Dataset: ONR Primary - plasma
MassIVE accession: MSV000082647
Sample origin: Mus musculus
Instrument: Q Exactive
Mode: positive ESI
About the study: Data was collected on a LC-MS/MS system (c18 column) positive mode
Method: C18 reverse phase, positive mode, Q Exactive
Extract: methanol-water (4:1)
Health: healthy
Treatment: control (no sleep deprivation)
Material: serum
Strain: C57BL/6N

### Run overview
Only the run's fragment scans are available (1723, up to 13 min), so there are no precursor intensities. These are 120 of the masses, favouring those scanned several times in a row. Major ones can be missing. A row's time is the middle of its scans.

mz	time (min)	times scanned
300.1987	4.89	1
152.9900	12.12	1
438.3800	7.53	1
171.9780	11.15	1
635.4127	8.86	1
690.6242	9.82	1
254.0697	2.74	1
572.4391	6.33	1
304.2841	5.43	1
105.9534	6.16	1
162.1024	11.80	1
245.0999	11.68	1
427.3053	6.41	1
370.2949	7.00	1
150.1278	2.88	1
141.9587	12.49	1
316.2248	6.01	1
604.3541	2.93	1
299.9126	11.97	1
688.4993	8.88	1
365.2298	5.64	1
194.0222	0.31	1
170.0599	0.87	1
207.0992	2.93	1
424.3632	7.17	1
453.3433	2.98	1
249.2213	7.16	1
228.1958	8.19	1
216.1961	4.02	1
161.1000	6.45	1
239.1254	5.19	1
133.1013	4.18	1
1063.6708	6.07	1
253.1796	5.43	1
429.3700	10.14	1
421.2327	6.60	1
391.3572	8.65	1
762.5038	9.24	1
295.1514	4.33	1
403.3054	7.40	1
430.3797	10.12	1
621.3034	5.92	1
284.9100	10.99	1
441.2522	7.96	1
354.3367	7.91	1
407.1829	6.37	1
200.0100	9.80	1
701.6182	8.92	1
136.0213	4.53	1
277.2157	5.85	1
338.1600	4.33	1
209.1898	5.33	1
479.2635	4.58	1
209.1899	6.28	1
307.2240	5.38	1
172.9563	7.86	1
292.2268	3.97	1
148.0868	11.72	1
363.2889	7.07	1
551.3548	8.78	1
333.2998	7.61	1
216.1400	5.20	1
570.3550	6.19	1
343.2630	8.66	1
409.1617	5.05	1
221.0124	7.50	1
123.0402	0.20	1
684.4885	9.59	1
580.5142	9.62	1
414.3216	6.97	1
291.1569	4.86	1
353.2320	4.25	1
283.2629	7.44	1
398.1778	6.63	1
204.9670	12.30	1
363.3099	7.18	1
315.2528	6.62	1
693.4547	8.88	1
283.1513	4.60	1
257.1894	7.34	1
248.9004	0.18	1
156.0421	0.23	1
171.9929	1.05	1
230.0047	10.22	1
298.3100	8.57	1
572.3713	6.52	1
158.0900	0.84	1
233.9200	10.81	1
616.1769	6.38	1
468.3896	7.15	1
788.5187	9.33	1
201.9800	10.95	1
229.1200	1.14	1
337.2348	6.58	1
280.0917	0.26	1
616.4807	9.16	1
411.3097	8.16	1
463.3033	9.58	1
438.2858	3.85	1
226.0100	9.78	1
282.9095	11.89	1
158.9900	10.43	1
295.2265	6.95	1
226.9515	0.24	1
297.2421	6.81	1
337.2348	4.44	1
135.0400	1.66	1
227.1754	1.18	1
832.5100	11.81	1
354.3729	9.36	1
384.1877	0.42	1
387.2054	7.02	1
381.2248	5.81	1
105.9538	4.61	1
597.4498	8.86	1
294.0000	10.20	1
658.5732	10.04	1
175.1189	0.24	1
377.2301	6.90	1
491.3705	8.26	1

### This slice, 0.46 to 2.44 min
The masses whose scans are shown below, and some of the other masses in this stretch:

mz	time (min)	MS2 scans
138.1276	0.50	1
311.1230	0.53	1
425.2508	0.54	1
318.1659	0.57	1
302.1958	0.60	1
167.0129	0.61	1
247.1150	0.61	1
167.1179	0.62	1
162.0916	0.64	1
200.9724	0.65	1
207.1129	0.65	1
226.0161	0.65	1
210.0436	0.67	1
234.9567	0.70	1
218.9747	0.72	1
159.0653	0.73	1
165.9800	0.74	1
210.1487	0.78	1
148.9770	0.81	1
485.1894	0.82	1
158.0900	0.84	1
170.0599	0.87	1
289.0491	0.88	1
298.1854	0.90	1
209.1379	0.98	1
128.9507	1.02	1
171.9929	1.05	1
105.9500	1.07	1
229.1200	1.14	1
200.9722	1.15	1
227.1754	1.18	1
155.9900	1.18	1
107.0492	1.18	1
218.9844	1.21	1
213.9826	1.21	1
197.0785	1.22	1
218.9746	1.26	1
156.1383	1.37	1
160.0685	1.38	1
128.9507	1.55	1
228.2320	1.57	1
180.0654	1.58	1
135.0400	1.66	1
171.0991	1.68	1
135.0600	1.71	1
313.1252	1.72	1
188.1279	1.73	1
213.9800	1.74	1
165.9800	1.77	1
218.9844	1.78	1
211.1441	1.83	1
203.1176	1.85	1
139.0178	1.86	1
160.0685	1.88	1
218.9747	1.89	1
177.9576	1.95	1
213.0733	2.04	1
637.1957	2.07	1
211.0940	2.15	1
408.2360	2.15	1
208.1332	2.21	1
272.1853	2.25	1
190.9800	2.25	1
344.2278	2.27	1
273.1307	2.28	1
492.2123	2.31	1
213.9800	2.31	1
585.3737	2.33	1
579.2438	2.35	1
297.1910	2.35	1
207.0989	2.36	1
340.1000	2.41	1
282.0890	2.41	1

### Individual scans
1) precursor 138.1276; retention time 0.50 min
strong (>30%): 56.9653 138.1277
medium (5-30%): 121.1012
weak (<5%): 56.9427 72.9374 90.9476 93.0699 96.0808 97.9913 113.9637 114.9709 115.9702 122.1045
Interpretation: The ion is C9H16N+.

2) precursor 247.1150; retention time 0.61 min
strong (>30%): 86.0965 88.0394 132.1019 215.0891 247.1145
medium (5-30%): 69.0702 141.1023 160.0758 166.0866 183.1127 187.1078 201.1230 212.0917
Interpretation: Neutral losses: CH4O to 215.0891. By mass alone: 166.0866 C9H12NO2+, 141.1023 C7H13N2O+, 88.0394 C3H6NO2+, 86.0965 C5H12N+, 69.0702 C5H9+. No formula scored well. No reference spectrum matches.

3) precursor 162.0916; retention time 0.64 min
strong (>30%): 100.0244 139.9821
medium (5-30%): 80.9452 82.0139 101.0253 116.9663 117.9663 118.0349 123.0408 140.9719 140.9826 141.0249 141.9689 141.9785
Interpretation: Tentative composition C10H12NO+. A better scan would help confirm this. Some main peaks are unassigned, so the spectrum may be mixed.

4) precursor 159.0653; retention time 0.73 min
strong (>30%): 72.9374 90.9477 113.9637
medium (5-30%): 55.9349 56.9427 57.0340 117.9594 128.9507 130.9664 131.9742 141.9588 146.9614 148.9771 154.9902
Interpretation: Tentative composition C7H11O4+. The call may need more than this one scan. Some main peaks are unassigned, so the spectrum may be mixed.

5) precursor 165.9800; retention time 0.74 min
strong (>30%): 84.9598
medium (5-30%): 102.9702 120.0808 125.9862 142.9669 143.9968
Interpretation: Likely inorganic or metal-containing ion. (p = 0.80)

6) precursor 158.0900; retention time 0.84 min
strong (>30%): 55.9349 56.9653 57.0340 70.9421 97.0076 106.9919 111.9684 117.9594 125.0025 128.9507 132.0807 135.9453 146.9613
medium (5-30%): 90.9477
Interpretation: No formula scored well. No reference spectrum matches.

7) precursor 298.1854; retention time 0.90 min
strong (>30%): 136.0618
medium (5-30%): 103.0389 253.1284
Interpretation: The ion is C12H28NO7+. A better scan would help confirm this.

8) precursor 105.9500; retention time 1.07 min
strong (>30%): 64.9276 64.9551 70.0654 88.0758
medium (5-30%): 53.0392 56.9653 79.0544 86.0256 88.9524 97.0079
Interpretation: No formula scored well. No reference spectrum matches.

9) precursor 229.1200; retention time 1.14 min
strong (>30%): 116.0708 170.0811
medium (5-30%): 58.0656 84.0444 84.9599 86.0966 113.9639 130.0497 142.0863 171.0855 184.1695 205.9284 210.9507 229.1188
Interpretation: C10H17N2O4+; most likely C10H16N2O4 as [M+H]+. No structure assigned. (p = 0.76).
Peak formulas, by exact mass:
m/z 229.1188 precursor
m/z 170.0811 C8H12NO3+ (C2H5NO lost)
m/z 142.0863 C7H12NO2+ (C3H5NO2 lost)
m/z 130.0497 C5H8NO3+ (C5H9NO lost)
m/z 116.0708 C5H10NO2+
m/z 86.0966 C5H12N+
m/z 84.0444 C4H6NO+
m/z 58.0656 C3H8N+

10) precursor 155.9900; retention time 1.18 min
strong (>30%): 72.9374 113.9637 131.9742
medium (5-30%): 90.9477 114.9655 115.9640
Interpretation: Likely inorganic or metal-containing ion. (p = 0.80)

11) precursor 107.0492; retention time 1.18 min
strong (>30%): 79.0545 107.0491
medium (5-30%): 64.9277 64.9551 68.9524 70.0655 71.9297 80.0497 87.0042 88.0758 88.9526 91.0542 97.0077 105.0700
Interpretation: Neutral losses: CO to 79.0545. By mass alone: 91.0542 C7H7+, 79.0545 C6H7+. No formula scored well. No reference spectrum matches.

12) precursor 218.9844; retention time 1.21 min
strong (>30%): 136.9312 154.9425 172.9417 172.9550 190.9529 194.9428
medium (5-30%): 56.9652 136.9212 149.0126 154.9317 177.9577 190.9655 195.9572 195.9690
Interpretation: Likely inorganic or metal-containing ion. (p = 0.80)

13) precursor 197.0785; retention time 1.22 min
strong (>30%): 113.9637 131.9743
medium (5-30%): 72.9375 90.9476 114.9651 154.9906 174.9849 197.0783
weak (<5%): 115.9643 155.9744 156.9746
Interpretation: Likely inorganic or metal-containing ion. (p = 0.80)

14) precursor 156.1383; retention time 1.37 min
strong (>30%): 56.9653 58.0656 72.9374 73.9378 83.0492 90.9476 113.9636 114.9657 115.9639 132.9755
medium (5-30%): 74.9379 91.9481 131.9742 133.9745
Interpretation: Tentative composition C9H18NO+. Some main peaks are unassigned, so the spectrum may be mixed.

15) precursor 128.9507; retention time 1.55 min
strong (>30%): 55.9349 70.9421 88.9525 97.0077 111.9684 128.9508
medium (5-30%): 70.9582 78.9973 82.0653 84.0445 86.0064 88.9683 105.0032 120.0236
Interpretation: Likely inorganic or metal-containing ion. (p = 0.80)

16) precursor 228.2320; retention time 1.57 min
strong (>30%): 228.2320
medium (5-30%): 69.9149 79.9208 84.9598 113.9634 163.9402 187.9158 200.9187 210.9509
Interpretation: The ion is C14H30NO+. A better scan would help confirm this.

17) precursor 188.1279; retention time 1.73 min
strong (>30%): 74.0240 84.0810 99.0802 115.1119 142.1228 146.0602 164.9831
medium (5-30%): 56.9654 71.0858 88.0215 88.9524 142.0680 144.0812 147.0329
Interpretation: Tentatively 2-amino-4-oxononanoic acid, CCCCCC(=O)CC(N)C(=O)O (C9H17NO3, [M+H]+). (p = 0.60). Likely class: Carboxylic acids and derivatives.
Peak formulas, by exact mass:
m/z 142.1228 C8H16NO+ (CH2O2 lost)
m/z 115.1119 C7H15O+ (C2H3NO2 lost)
m/z 99.0802 C6H11O+ (C3H7NO2 lost)
m/z 84.0810 C5H10N+
m/z 74.0240 C2H4NO2+
m/z 71.0858 C5H11+
Structure candidates for C9H17NO3 [M+H]+, most likely first:
2-amino-4-oxononanoic acid, CCCCCC(=O)CC(N)C(=O)O, p=0.60
something else, p=0.40

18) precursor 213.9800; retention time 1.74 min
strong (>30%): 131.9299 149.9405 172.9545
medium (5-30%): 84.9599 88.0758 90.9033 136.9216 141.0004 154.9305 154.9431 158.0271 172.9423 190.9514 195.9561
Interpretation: Likely inorganic or metal-containing ion. (p = 0.80)

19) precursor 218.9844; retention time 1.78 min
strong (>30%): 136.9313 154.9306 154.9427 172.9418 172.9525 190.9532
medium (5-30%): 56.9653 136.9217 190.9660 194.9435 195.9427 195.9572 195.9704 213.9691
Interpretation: Likely inorganic or metal-containing ion. (p = 0.80)

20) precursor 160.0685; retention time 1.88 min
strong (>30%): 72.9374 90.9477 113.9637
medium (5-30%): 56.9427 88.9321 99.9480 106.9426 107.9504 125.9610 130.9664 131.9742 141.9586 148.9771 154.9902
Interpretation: Likely inorganic or metal-containing ion. (p = 0.80)

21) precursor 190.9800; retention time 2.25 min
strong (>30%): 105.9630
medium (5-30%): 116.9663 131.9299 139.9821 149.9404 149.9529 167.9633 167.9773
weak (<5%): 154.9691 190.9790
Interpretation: Likely inorganic or metal-containing ion. (p = 0.80)

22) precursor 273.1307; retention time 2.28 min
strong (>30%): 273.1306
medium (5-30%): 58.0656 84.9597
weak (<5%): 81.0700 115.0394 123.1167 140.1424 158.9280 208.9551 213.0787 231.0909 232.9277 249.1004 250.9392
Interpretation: The ion is C11H22NaO6+. This ion alone may not settle the call.

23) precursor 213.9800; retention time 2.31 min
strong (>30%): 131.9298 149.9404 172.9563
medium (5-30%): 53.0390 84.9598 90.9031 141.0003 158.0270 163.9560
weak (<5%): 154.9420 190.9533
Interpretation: Likely inorganic or metal-containing ion. (p = 0.80)

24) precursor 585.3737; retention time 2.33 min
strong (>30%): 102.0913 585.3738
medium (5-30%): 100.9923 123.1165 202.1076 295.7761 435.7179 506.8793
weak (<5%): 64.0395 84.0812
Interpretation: Tentative composition C30H53N2O9+. (p = 0.69).
Peak formulas, by exact mass:
m/z 585.3738 precursor
m/z 202.1076 C9H16NO4+
m/z 123.1165 C9H15+
m/z 102.0913 C5H12NO+
m/z 84.0812 C5H10N+
m/z 64.0395 CH6NO2+
Structure candidates for C30H52N2O9 [M+H]+, most likely first:
CC1(C)CC(OC(=O)CCC(=O)OC2CC(C)(C)N(CCOC(=O)CCC(=O)O)C(C)(C)C2)CC(C)(C)N1CCO (in silico), p=0.10
something else, p=0.90

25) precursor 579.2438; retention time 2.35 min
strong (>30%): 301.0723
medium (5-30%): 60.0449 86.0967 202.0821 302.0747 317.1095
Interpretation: C22H39N6O10S+; most likely C22H38N6O10S as [M+H]+. No structure assigned. (p = 0.88). Likely class: Carboxylic acids and derivatives. A better scan would help confirm this.
Peak formulas, by exact mass:
m/z 317.1095 C11H17N4O7+
m/z 202.0821 C7H12N3O4+
m/z 86.0967 C5H12N+
m/z 60.0449 C2H6NO+

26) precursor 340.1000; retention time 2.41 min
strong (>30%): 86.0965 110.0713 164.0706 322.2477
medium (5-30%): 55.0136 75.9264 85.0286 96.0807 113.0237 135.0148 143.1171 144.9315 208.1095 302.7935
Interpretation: By mass alone: 113.0237 C5H5O3+, 110.0713 C5H8N3+, 96.0807 C6H10N+, 86.0965 C5H12N+, 85.0286 C4H5O2+. No formula scored well. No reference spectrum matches.

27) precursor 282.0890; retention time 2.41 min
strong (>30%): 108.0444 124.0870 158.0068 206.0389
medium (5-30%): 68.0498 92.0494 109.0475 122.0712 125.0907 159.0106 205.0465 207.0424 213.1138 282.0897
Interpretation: By mass alone: 124.0870 C6H10N3+, 122.0712 C6H8N3+, 108.0444 C6H6NO+, 92.0494 C6H6N+, 68.0498 C4H6N+. No formula scored well. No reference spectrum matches.

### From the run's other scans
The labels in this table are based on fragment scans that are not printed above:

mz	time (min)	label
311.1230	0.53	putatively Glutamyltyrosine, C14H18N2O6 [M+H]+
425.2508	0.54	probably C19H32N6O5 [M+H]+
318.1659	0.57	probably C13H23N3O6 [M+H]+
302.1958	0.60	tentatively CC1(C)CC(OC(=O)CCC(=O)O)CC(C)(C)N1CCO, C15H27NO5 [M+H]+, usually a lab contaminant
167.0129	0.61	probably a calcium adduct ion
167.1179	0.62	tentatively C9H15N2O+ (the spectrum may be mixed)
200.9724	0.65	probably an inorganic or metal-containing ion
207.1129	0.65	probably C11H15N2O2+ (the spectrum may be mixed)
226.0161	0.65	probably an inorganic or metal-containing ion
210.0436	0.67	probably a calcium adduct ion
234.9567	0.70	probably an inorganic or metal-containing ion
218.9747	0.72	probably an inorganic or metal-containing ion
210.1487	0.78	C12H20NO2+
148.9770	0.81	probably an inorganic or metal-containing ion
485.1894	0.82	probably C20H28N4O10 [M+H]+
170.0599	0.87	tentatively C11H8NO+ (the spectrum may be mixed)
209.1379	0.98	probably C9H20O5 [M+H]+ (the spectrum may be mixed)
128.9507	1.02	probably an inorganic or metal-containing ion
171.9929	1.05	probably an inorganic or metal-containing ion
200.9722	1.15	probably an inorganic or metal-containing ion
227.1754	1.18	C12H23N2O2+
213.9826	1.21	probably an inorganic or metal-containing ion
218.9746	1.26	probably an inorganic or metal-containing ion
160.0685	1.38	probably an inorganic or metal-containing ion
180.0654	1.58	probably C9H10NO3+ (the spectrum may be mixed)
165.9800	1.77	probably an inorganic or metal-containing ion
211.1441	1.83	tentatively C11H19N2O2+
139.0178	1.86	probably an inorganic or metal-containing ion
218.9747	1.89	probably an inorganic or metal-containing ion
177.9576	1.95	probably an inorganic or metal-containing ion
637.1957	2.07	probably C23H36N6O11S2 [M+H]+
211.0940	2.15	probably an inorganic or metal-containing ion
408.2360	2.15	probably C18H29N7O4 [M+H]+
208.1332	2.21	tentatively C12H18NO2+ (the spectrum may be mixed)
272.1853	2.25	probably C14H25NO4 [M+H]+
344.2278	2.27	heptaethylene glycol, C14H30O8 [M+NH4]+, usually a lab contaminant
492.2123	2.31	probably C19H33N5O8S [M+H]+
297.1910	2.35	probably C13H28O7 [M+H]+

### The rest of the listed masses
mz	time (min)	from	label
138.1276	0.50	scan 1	probably C9H16N+
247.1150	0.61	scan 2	not assigned
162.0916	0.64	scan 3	tentatively C10H12NO+ (the spectrum may be mixed)
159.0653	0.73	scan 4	tentatively C7H11O4+ (the spectrum may be mixed)
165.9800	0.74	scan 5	probably an inorganic or metal-containing ion
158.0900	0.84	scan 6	not assigned
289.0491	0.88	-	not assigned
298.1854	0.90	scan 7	probably C12H28NO7+
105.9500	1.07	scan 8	not assigned
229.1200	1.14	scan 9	probably C10H16N2O4 [M+H]+
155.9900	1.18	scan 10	probably an inorganic or metal-containing ion
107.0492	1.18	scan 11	not assigned
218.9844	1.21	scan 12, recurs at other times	probably an inorganic or metal-containing ion (perhaps background, or a peak's tail)
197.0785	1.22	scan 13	probably an inorganic or metal-containing ion
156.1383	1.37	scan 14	tentatively C9H18NO+ (the spectrum may be mixed)
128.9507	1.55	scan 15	probably an inorganic or metal-containing ion
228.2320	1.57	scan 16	probably C14H30NO+
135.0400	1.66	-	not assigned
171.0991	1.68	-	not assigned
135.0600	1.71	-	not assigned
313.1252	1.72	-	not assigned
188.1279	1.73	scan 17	tentatively 2-amino-4-oxononanoic acid, C9H17NO3 [M+H]+
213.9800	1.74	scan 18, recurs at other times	probably an inorganic or metal-containing ion (perhaps background, or a peak's tail)
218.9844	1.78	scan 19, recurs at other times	probably an inorganic or metal-containing ion (perhaps background, or a peak's tail)
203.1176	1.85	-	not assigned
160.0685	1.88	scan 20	probably an inorganic or metal-containing ion
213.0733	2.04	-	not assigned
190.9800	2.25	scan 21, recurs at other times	probably an inorganic or metal-containing ion (perhaps background, or a peak's tail)
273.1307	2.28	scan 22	probably C11H22NaO6+
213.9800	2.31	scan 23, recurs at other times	probably an inorganic or metal-containing ion (perhaps background, or a peak's tail)
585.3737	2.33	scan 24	tentatively C30H53N2O9+
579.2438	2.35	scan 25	probably C22H38N6O10S [M+H]+
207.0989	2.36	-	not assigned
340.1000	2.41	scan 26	not assigned
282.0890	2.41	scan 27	not assigned